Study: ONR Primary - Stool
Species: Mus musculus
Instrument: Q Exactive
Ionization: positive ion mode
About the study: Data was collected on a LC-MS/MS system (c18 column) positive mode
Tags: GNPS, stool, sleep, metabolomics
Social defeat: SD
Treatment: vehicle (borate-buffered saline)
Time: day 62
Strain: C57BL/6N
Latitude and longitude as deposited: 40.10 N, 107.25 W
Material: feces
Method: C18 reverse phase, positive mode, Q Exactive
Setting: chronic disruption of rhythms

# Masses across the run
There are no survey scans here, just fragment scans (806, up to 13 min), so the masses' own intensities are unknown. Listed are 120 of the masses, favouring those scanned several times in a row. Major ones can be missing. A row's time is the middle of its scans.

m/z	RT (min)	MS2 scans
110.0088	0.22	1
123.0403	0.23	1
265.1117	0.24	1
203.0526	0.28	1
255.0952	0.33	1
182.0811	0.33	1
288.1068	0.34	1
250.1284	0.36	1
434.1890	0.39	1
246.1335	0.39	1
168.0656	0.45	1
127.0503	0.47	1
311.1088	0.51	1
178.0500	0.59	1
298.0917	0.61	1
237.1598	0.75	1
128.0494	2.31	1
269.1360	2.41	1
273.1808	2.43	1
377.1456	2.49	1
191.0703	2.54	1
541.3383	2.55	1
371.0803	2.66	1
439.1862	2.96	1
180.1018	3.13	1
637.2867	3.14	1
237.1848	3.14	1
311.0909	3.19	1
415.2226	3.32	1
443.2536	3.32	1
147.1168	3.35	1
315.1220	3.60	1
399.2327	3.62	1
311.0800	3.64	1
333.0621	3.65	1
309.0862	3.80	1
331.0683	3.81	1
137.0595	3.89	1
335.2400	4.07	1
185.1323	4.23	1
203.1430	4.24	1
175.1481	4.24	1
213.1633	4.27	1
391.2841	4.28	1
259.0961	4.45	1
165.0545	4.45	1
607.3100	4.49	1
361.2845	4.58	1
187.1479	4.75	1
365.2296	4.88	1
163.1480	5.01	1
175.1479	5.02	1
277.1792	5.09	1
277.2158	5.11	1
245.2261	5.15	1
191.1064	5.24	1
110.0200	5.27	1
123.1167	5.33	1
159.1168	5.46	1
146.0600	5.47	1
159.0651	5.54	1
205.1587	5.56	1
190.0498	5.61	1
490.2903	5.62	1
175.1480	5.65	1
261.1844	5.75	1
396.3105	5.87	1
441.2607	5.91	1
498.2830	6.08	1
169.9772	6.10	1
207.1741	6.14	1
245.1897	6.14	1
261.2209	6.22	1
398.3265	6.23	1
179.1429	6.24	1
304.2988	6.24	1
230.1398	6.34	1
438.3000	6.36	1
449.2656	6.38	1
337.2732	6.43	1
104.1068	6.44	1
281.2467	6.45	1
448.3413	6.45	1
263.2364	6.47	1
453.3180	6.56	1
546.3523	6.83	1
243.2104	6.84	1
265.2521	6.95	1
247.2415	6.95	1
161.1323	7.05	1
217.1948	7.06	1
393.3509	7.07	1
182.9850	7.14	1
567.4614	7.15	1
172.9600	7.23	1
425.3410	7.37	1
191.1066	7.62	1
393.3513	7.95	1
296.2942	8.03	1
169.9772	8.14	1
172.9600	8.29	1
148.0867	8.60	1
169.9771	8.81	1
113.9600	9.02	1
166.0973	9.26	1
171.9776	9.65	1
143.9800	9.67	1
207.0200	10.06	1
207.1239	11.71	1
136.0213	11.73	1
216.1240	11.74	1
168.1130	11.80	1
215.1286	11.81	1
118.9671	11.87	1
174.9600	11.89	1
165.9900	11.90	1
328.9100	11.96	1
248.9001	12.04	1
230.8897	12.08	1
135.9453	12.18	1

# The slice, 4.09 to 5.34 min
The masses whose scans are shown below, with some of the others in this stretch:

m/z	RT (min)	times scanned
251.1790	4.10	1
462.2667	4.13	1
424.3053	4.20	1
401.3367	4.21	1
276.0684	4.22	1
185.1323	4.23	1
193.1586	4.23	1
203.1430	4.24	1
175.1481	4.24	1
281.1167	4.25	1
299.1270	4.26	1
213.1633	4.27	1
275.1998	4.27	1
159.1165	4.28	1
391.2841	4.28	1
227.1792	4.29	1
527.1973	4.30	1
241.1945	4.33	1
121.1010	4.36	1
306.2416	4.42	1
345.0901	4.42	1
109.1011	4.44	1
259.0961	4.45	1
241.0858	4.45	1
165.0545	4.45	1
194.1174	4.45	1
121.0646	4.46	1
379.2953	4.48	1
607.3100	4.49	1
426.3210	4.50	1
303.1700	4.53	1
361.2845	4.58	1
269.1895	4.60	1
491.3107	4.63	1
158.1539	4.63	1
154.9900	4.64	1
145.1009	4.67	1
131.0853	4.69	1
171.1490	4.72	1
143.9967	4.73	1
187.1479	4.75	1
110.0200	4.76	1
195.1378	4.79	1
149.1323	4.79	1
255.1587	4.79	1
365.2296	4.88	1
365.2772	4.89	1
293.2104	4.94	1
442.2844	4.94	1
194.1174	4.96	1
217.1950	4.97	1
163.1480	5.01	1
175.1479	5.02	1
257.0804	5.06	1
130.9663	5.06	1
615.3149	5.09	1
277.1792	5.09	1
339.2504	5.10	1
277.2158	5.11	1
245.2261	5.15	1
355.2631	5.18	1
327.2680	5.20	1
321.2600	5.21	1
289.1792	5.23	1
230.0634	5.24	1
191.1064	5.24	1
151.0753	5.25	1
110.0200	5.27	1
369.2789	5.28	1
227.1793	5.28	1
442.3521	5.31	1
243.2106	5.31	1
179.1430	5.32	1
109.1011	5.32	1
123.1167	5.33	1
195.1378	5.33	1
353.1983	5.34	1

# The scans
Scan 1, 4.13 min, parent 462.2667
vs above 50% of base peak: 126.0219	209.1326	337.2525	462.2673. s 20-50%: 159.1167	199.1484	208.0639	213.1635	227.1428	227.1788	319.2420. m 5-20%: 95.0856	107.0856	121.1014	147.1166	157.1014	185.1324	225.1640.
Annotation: Best ion formula, uncertain: C26H40NO4S+. Confidence 0.64.
Peak formulas, by exact mass:
95.0856 C7H11+
107.0856 C8H11+
121.1014 C9H13+
126.0219 C2H8NO3S+
147.1166 C11H15+
157.1014 C12H13+
159.1167 C12H15+
185.1324 C14H17+
199.1484 C15H19+
208.0639 C7H14NO4S+
209.1326 C16H17+
213.1635 C16H21+
225.1640 C17H21+
227.1428 C16H19O+
227.1788 C17H23+
319.2420 C24H31+
337.2525 C24H33O+
462.2673 C26H40NO4S+ precursor

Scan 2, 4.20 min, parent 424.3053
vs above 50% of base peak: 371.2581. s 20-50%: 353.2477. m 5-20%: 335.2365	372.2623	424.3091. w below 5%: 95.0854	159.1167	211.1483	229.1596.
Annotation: Likely 3-Dehydrocholic acid, CC(CCC(=O)O)C1CCC2C3C(O)CC4CC(=O)CCC4(C)C3CC(O)C12C or a close isomer (C24H38O5, [M+NH4]+). Confidence 0.88. Likely class: Steroids and steroid derivatives.
Possible structures for C24H38O5 [M+NH4]+ (probability):
3-Dehydrocholic acid, CC(CCC(=O)O)C1CCC2C3C(O)CC4CC(=O)CCC4(C)C3CC(O)C12C 0.39
none of these 0.61
Peak formulas, by exact mass:
229.1596 C16H21O+
335.2365 C24H31O+
353.2477 C24H33O2+
371.2581 C24H35O3+ loss of 2 H2O + NH3
424.3091 C24H42NO5+ precursor

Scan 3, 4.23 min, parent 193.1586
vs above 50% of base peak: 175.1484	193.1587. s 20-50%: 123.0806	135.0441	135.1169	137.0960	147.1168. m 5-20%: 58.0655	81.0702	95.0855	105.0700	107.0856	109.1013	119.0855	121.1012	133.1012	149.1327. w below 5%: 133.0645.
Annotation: C13H21O+; most likely C13H20O as [M+H]+. No structure assigned. Confidence 0.78.
Peak formulas, by exact mass:
81.0702 C6H9+
95.0855 C7H11+ loss of C6H10O
105.0700 C8H9+ loss of C5H12O
107.0856 C8H11+ loss of C5H10O
109.1013 C8H13+ loss of C5H8O
119.0855 C9H11+ loss of C4H10O
121.1012 C9H13+ loss of C4H8O
123.0806 C8H11O+ loss of C5H10
133.1012 C10H13+ loss of C3H8O
135.1169 C10H15+ loss of C3H6O
137.0960 C9H13O+ loss of C4H8
147.1168 C11H15+ loss of C2H6O
149.1327 C11H17+ loss of C2H4O
175.1484 C13H19+ loss of H2O
193.1587 C13H21O+ precursor

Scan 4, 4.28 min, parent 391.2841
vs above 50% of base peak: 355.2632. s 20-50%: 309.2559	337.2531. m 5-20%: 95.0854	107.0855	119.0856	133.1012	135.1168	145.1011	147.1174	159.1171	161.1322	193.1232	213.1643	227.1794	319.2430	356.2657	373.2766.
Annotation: C24H39O4+; most likely C24H38O4 as [M+H]+. No structure assigned. Confidence 0.88. Likely class: Steroids and steroid derivatives.
Peak formulas, by exact mass:
95.0854 C7H11+
107.0855 C8H11+
119.0856 C9H11+
133.1012 C10H13+
135.1168 C10H15+
145.1011 C11H13+
147.1174 C11H15+
159.1171 C12H15+
161.1322 C12H17+
193.1232 C12H17O2+
213.1643 C16H21+
227.1794 C17H23+
319.2430 C24H31+
337.2531 C24H33O+ loss of 3 H2O
355.2632 C24H35O2+ loss of 2 H2O

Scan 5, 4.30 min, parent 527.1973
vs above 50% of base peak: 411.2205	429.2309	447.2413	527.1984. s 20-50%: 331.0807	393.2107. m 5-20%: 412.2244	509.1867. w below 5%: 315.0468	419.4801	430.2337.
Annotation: Losses from the precursor: H2O to 509.1867, SO3 to 447.2413.

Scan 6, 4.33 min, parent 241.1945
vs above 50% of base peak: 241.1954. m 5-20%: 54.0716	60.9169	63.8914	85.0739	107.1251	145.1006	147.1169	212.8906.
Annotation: Best ion formula, uncertain: C18H25+.

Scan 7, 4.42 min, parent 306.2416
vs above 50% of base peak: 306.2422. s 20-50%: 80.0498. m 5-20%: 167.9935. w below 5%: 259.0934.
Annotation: Best ion formula, uncertain: C19H32NO2+. Confidence 0.73.
Peak formulas, by exact mass:
80.0498 C5H6N+
306.2422 C19H32NO2+ precursor

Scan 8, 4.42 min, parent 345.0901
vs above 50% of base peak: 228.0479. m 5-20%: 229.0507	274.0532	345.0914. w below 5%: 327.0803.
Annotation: Ranked ion formulas (unconfirmed): C17H17N2O4S+ 0.65; C11H18N2NaO9+ 0.34. Top candidate: [M+H]+ of C17H16N2O4S. Assuming C17H17N2O4S+: peaks explained: 274.0532 C14H12NO3S+, 228.0479 C13H10NOS+.

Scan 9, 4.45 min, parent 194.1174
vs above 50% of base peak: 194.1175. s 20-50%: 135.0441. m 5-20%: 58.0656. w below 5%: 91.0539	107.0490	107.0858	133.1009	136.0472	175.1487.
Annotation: [M]+ of C11H16NO2; best candidate, uncertain: (4-carboxyphenyl)methyl-trimethylazanium, C[N+](C)(C)Cc1ccc(C(=O)O)cc1. Confidence 0.57.
Possible structures for C11H16NO2 [M]+ (probability):
(4-carboxyphenyl)methyl-trimethylazanium, C[N+](C)(C)Cc1ccc(C(=O)O)cc1 0.57
(3-carboxyphenyl)methyl-trimethylazanium, C[N+](C)(C)Cc1cccc(C(=O)O)c1 0.06
none of these 0.37
Peak formulas, by exact mass:
58.0656 C3H8N+
107.0490 C7H7O+ loss of C4H9NO
135.0441 C8H7O2+ loss of C3H9N
194.1175 C11H16NO2+ precursor

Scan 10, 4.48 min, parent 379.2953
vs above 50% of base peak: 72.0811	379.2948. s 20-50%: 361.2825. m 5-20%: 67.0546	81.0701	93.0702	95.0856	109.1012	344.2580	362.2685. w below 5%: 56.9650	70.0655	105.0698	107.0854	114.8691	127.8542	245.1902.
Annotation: C22H39N2O3+; most likely C22H38N2O3 as [M+H]+. No structure assigned. Confidence 0.80.
Peak formulas, by exact mass:
67.0546 C5H7+
70.0655 C4H8N+
72.0811 C4H10N+
81.0701 C6H9+
93.0702 C7H9+
95.0856 C7H11+
105.0698 C8H9+
107.0854 C8H11+
109.1012 C8H13+
245.1902 C17H25O+
344.2580 C22H34NO2+ loss of H2O + NH3
362.2685 C22H36NO3+ loss of NH3
379.2948 C22H39N2O3+ precursor

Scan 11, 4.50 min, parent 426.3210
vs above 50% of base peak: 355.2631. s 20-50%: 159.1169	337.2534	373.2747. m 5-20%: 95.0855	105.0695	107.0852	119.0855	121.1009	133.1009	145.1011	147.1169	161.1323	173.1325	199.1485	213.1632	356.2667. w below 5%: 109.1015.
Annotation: Likely Muricholic acid, CC(CCC(=O)O)C1CCC2C3C(O)C(O)C4CC(O)CCC4(C)C3CCC12C (C24H40O5, [M+NH4]+). Confidence 0.72. Likely class: Steroids and steroid derivatives.
Possible structures for C24H40O5 [M+NH4]+ (probability):
Muricholic acid, CC(CCC(=O)O)C1CCC2C3C(O)C(O)C4CC(O)CCC4(C)C3CCC12C 0.72
CC(CCC(=O)O)C1CCC2C3C(O)CC4CC(O)CCC4(C)C3C(O)CC12C 0.05
none of these 0.23
Peak formulas, by exact mass:
95.0855 C7H11+
105.0695 C8H9+
107.0852 C8H11+
109.1015 C8H13+
119.0855 C9H11+
121.1009 C9H13+
133.1009 C10H13+
145.1011 C11H13+
147.1169 C11H15+
159.1169 C12H15+
161.1323 C12H17+
173.1325 C13H17+
199.1485 C15H19+
213.1632 C16H21+
337.2534 C24H33O+
355.2631 C24H35O2+
373.2747 C24H37O3+ loss of 2 H2O + NH3

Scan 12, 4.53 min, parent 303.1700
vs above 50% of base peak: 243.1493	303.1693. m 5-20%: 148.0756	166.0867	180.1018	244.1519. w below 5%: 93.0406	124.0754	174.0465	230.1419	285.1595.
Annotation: Tentatively CCC1=C(C)C(=O)NC1=Cc1[nH]c(C)c(CCC(=O)O)c1C or a related isomer (C17H22N2O3, [M+H]+). Confidence 0.52. Likely class: Tetrapyrroles and derivatives.
Possible structures for C17H22N2O3 [M+H]+ (probability):
CCC1=C(C)C(=O)NC1=Cc1[nH]c(C)c(CCC(=O)O)c1C 0.29
CCC1=C(CC)C(=Cc2[nH]cc(CCC(=O)O)c2C)NC1=O 0.05
CCC1=C(C)C(=O)NC1=Cc1cc(C)c(CCCC(=O)O)[nH]1 0.04
none of these 0.62
Peak formulas, by exact mass:
124.0754 C7H10NO+
148.0756 C9H10NO+
166.0867 C9H12NO2+
180.1018 C10H14NO2+
243.1493 C15H19N2O+ loss of C2H4O2
303.1693 C17H23N2O3+ precursor

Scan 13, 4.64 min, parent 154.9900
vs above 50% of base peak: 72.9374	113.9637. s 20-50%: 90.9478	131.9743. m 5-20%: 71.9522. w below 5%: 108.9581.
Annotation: Likely inorganic or metal-containing ion. Confidence 0.80.

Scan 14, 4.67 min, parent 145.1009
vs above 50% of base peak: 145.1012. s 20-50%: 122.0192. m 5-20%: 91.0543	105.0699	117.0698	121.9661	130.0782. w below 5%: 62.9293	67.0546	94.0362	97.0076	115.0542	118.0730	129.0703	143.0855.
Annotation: Composition C11H13+; not identified further. Confidence 1.00.
Possible structures for C11H14O [M+H-H2O]+ (probability):
4-methyl-1,2,3,4-tetrahydronaphthalen-1-ol, CC1CCC(O)c2ccccc21 0.07
1-methyl-3,4-dihydro-2H-naphthalen-1-ol, CC1(O)CCCc2ccccc21 0.07
2,2-dimethyl-1,3-dihydroinden-1-ol, CC1(C)Cc2ccccc2C1O 0.03
none of these 0.83
Peak formulas, by exact mass:
91.0543 C7H7+ loss of C4H6
105.0699 C8H9+ loss of C3H4
117.0698 C9H9+ loss of C2H4
130.0782 C10H10+•
145.1012 C11H13+ precursor

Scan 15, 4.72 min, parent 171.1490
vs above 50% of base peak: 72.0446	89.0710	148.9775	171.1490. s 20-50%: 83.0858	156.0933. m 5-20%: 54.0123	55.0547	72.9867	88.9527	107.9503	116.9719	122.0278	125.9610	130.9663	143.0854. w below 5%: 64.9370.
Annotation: [M+H]+ of C9H18N2O; best candidate, uncertain: 3-Cyclohexyl-1,1-dimethylurea, CN(C)C(=O)NC1CCCCC1. Confidence 0.55.
Possible structures for C9H18N2O [M+H]+ (probability):
3-Cyclohexyl-1,1-dimethylurea, CN(C)C(=O)NC1CCCCC1 0.55
none of these 0.45
Peak formulas, by exact mass:
55.0547 C4H7+
72.0446 C3H6NO+ loss of C6H13N
83.0858 C6H11+ loss of C3H8N2O
89.0710 C3H9N2O+ loss of C6H10
171.1490 C9H19N2O+ precursor

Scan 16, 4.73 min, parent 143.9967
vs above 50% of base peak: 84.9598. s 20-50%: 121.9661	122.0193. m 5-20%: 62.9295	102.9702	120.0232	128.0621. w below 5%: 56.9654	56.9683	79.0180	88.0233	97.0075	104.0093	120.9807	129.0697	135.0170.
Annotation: Likely inorganic or metal-containing ion. Confidence 0.80.

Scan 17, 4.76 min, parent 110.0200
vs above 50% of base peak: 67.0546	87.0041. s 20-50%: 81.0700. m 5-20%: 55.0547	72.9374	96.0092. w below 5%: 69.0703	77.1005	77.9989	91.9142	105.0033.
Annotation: Likely inorganic or metal-containing ion. A better scan would help confirm this. Confidence 0.90.

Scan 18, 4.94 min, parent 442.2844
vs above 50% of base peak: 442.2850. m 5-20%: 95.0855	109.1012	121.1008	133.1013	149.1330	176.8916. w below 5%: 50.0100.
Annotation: Best ion formula, uncertain: C29H36N3O+. Confidence 0.59.
Possible structures for C29H35N3O [M+H]+ (probability):
CC(C=CC1=C(C)C(n2ccnc2)CCC1(C)C)=CC=CC(C)=CC(=O)Nc1ccccc1 0.33
none of these 0.67
Peak formulas, by exact mass:
95.0855 C7H11+
109.1012 C8H13+
121.1008 C9H13+
133.1013 C10H13+
149.1330 C11H17+
442.2850 C29H36N3O+ precursor

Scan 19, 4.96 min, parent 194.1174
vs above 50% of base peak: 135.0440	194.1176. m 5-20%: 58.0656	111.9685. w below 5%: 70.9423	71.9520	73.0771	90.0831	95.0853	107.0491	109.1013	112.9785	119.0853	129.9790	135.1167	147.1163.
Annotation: [M]+ of C11H16NO2; best candidate, uncertain: (4-carboxyphenyl)methyl-trimethylazanium, C[N+](C)(C)Cc1ccc(C(=O)O)cc1. Confidence 0.57.
Possible structures for C11H16NO2 [M]+ (probability):
(4-carboxyphenyl)methyl-trimethylazanium, C[N+](C)(C)Cc1ccc(C(=O)O)cc1 0.57
(3-carboxyphenyl)methyl-trimethylazanium, C[N+](C)(C)Cc1cccc(C(=O)O)c1 0.06
none of these 0.37
Peak formulas, by exact mass:
58.0656 C3H8N+
135.0440 C8H7O2+ loss of C3H9N
194.1176 C11H16NO2+ precursor

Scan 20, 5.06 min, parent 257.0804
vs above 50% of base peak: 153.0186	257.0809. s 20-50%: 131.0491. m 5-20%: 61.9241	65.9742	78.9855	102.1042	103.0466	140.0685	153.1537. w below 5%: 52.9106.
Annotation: C15H13O4+; most likely C15H12O4 as [M+H]+. No structure assigned. A better scan would help confirm this. Confidence 0.93.
Possible structures for C15H12O4 [M+H]+ (probability):
O=C1CC(=C2C=CCC=C2)Oc2cc(O)cc(O)c21 (in silico) 0.11
O=C1C=C(O)CC(=O)C1=C(O)C=Cc1ccccc1 (in silico) 0.07
none of these 0.82
Peak formulas, by exact mass:
131.0491 C9H7O+
153.0186 C7H5O4+
257.0809 C15H13O4+ precursor

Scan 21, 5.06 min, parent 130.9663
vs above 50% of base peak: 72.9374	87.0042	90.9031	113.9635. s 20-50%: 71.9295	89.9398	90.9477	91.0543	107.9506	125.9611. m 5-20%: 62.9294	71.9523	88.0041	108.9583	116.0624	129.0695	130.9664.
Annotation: Likely inorganic or metal-containing ion. Confidence 0.80.

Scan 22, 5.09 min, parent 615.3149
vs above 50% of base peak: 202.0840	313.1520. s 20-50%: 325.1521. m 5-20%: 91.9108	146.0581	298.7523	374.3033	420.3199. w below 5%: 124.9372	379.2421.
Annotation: Likely Urobilinogen, CCC1=C(C)C(Cc2[nH]c(Cc3[nH]c(CC4NC(=O)C(C)=C4CC)c(C)c3CCC(=O)O)c(CCC(=O)O)c2C)NC1=O (C33H44N4O6, [M+Na]+). Confidence 0.73. Likely class: Tetrapyrroles and derivatives.
Possible structures for C33H44N4O6 [M+Na]+ (probability):
Urobilinogen, CCC1=C(C)C(Cc2[nH]c(Cc3[nH]c(CC4NC(=O)C(C)=C4CC)c(C)c3CCC(=O)O)c(CCC(=O)O)c2C)NC1=O 0.73
CCC1=C(C)C(Cc2[nH]c(Cc3[nH]c(CC4NC(=O)C(CC)=C4C)c(C)c3CCC(=O)O)c(CCC(=O)O)c2C)NC1=O 0.08
none of these 0.19
Peak formulas, by exact mass:
146.0581 C7H9NNaO+
202.0840 C10H13NNaO2+
325.1521 C17H22N2NaO3+
379.2421 C29H31+

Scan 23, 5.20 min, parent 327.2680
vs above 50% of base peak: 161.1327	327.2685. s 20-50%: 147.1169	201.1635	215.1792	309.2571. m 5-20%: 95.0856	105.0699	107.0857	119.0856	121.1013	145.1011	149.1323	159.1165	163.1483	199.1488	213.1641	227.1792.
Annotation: Composition C23H35O+; not identified further. Confidence 1.00. Likely class: Steroids and steroid derivatives.
Possible structures for C23H34O [M+H]+ (probability):
C=C1C=CCC23CCC4C(CCC5CC(O)CCC54C)C2CCC13 0.07
C#CC(C)C1CCC2C3CC=C4CC(O)CCC4(C)C3CCC12C 0.06
CC1CC(O)CC2CCC3=C4CCC5CCCCC5C4=CCC3C12 0.03
none of these 0.84
Peak formulas, by exact mass:
95.0856 C7H11+
105.0699 C8H9+
107.0857 C8H11+
119.0856 C9H11+
121.1013 C9H13+
145.1011 C11H13+
147.1169 C11H15+
149.1323 C11H17+
159.1165 C12H15+
161.1327 C12H17+
163.1483 C12H19+
199.1488 C15H19+
201.1635 C15H21+
213.1641 C16H21+
215.1792 C16H23+
227.1792 C17H23+
309.2571 C23H33+ loss of H2O
327.2685 C23H35O+ precursor

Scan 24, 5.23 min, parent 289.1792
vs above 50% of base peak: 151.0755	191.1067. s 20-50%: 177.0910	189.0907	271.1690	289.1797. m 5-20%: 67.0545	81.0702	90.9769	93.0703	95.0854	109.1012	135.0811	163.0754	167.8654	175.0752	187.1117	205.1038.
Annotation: Composition C18H25O3+; not identified further. Confidence 0.99.
Peak formulas, by exact mass:
67.0545 C5H7+
81.0702 C6H9+
93.0703 C7H9+
95.0854 C7H11+
109.1012 C8H13+
135.0811 C9H11O+
151.0755 C9H11O2+
163.0754 C10H11O2+
175.0752 C11H11O2+
177.0910 C11H13O2+
187.1117 C13H15O+
189.0907 C12H13O2+
191.1067 C12H15O2+ loss of C6H10O
271.1690 C18H23O2+ loss of H2O
289.1797 C18H25O3+ precursor

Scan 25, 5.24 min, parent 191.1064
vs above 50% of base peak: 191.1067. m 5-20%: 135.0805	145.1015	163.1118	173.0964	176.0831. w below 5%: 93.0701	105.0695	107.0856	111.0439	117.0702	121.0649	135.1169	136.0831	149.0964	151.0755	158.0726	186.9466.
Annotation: Composition C12H15O2+; not identified further. Confidence 1.00.
Peak formulas, by exact mass:
93.0701 C7H9+ loss of C5H6O2
105.0695 C8H9+ loss of C4H6O2
107.0856 C8H11+ loss of C4H4O2
111.0439 C6H7O2+ loss of C6H8
117.0702 C9H9+ loss of C3H6O2
121.0649 C8H9O+ loss of C4H6O
135.0805 C9H11O+ loss of C3H4O
135.1169 C10H15+ loss of C2O2
145.1015 C11H13+ loss of CH2O2
149.0964 C10H13O+ loss of C2H2O
151.0755 C9H11O2+ loss of C3H4
163.1118 C11H15O+ loss of CO
173.0964 C12H13O+ loss of H2O
176.0831 C11H12O2+•
191.1067 C12H15O2+ precursor

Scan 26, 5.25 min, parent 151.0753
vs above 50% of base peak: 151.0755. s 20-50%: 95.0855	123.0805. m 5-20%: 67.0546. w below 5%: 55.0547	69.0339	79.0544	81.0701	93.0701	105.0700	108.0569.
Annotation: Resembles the [M+H]+ spectrum of 4-Methylcatechol (Cc1ccc(O)c(O)c1, m/z 125.0597); the precursor differs by +C2H2. Formula C9H10O2, [M+H]+. Probably C2H2 more (two carbons and a double bond); the site is not known. The scaffold is a hypothesis.
Peak formulas, by exact mass:
55.0547 C4H7+ loss of C5H4O2
67.0546 C5H7+ loss of C4H4O2
69.0339 C4H5O+ loss of C5H6O
79.0544 C6H7+ loss of C3H4O2
81.0701 C6H9+ loss of C3H2O2
93.0701 C7H9+ loss of C2H2O2
95.0855 C7H11+ loss of C2O2
105.0700 C8H9+ loss of CH2O2
123.0805 C8H11O+ loss of CO
151.0755 C9H11O2+ precursor

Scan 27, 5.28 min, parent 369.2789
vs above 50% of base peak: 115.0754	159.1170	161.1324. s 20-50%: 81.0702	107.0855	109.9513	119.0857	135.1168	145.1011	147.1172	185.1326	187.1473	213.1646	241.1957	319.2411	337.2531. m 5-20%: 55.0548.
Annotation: Composition C25H37O2+; not identified further. Confidence 0.98. Likely class: Steroids and steroid derivatives.
Peak formulas, by exact mass:
55.0548 C4H7+
81.0702 C6H9+
107.0855 C8H11+
115.0754 C6H11O2+
119.0857 C9H11+
135.1168 C10H15+
145.1011 C11H13+
147.1172 C11H15+
159.1170 C12H15+
161.1324 C12H17+
185.1326 C14H17+
187.1473 C14H19+
213.1646 C16H21+
241.1957 C18H25+
319.2411 C24H31+
337.2531 C24H33O+ loss of CH4O

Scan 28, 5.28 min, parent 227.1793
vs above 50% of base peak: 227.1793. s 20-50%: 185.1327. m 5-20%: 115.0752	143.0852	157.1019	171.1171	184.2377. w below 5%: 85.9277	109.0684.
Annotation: Composition C17H23+; not identified further. Confidence 0.96.
Peak formulas, by exact mass:
143.0852 C11H11+ loss of C6H12
157.1019 C12H13+ loss of C5H10
171.1171 C13H15+ loss of C4H8
185.1327 C14H17+ loss of C3H6
227.1793 C17H23+ precursor

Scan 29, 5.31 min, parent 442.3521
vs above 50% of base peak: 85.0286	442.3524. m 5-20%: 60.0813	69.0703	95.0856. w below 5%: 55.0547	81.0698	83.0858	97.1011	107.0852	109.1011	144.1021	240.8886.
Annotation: acylcarnitine; CAR 18:1;O; C25H47NO5; [M+H]+.
Peak formulas, by exact mass:
60.0813 C3H10N+
69.0703 C5H9+
85.0286 C4H5O2+
95.0856 C7H11+
442.3524 C25H48NO5+ precursor

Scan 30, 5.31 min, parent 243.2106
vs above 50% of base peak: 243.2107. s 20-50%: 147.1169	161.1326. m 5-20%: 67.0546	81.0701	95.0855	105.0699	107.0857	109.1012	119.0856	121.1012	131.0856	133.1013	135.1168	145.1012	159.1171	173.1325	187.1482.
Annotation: Composition C18H27+; not identified further. Confidence 1.00.
Possible structures for C18H28O [M+H-H2O]+ (probability):
CCC=CCC=CCC=CC=CC(O)CC=CCC (in silico) 0.04
CCC=CCC=CC=CC(O)CC=CCC=CCC (in silico) 0.03
CCC=CCC=CCC=CCC=CC=CC(O)CC (in silico) 0.03
none of these 0.90
Peak formulas, by exact mass:
67.0546 C5H7+
81.0701 C6H9+
95.0855 C7H11+
105.0699 C8H9+
107.0857 C8H11+
109.1012 C8H13+
119.0856 C9H11+
121.1012 C9H13+
131.0856 C10H11+
133.1013 C10H13+
135.1168 C10H15+
145.1012 C11H13+ loss of C7H14
147.1169 C11H15+ loss of C7H12
159.1171 C12H15+ loss of C6H12
161.1326 C12H17+ loss of C6H10
173.1325 C13H17+ loss of C5H10
187.1482 C14H19+ loss of C4H8
243.2107 C18H27+ precursor

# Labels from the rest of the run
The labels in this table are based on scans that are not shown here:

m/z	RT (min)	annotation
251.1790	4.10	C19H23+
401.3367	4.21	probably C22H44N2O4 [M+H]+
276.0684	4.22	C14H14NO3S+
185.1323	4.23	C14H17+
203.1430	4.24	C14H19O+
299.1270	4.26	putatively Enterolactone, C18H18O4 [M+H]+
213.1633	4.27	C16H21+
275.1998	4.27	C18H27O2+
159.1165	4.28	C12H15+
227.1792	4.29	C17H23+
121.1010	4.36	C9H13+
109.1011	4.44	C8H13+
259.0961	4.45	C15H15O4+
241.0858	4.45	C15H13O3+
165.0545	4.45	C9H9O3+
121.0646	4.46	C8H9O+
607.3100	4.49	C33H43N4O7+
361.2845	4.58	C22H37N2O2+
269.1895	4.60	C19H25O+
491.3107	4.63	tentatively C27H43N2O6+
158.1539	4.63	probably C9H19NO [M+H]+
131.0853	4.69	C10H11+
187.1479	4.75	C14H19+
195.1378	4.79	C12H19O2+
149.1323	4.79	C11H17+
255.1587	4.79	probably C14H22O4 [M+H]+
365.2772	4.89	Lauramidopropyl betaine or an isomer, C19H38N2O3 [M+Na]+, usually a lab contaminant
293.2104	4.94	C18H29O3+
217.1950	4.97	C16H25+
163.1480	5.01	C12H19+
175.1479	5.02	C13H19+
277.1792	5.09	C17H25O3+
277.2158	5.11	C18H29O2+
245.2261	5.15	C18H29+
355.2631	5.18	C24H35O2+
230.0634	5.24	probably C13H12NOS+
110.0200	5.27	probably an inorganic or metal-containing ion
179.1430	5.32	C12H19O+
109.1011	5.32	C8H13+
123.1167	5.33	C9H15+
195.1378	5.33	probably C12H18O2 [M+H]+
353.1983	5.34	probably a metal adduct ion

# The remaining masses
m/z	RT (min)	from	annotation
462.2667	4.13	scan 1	tentatively C26H40NO4S+
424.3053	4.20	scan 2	likely 3-Dehydrocholic acid or an isomer, C24H38O5 [M+NH4]+
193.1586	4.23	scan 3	probably C13H20O [M+H]+
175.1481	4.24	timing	probably [M+H-H2O]+ of the molecule that gives 193.1586 (C13H20O)
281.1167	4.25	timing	probably [M+H-H2O]+ of the molecule that gives 299.1270 (putatively Enterolactone)
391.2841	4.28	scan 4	probably C24H38O4 [M+H]+
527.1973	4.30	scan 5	unknown
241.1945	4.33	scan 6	tentatively C18H25+
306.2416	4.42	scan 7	tentatively C19H32NO2+
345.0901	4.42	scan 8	unknown
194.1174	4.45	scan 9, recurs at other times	tentatively (4-carboxyphenyl)methyl-trimethylazanium, C11H16NO2 [M]+, usually a lab contaminant (perhaps background, or a peak's tail)
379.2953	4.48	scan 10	probably C22H38N2O3 [M+H]+
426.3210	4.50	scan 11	likely Muricholic acid, C24H40O5 [M+NH4]+
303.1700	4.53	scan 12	tentatively CCC1=C(C)C(=O)NC1=Cc1[nH]c(C)c(CCC(=O)O)c1C or an isomer, C17H22N2O3 [M+H]+
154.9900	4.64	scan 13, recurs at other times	probably an inorganic or metal-containing ion (perhaps background, or a peak's tail)
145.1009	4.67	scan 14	C11H13+
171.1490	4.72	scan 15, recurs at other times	tentatively 3-Cyclohexyl-1,1-dimethylurea, C9H18N2O [M+H]+ (perhaps background, or a peak's tail)
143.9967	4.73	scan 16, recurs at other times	probably an inorganic or metal-containing ion (perhaps background, or a peak's tail)
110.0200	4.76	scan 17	probably an inorganic or metal-containing ion
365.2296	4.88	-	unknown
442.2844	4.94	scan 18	tentatively C29H36N3O+
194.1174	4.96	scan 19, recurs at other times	tentatively (4-carboxyphenyl)methyl-trimethylazanium, C11H16NO2 [M]+, usually a lab contaminant (perhaps background, or a peak's tail)
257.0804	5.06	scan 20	probably C15H12O4 [M+H]+
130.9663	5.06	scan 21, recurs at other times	probably an inorganic or metal-containing ion (perhaps background, or a peak's tail)
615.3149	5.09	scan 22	likely Urobilinogen, C33H44N4O6 [M+Na]+
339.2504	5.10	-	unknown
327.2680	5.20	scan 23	C23H35O+
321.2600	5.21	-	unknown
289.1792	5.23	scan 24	C18H25O3+
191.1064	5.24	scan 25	C12H15O2+
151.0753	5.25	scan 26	probably C9H10O2 [M+H]+
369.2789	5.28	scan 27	C25H37O2+
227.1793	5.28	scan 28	C17H23+
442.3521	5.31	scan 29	CAR 18:1;O, C25H47NO5 [M+H]+
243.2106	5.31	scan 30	C18H27+

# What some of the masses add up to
- At 4.23 min, 2 masses probably come from one molecule, C13H20O: 193.1586 [M+H]+ and 175.1481 [M+H-H2O]+.
- At 4.26 min, 2 masses probably come from one molecule, putatively Enterolactone (C18H18O4): 299.1270 [M+H]+ and 281.1167 [M+H-H2O]+.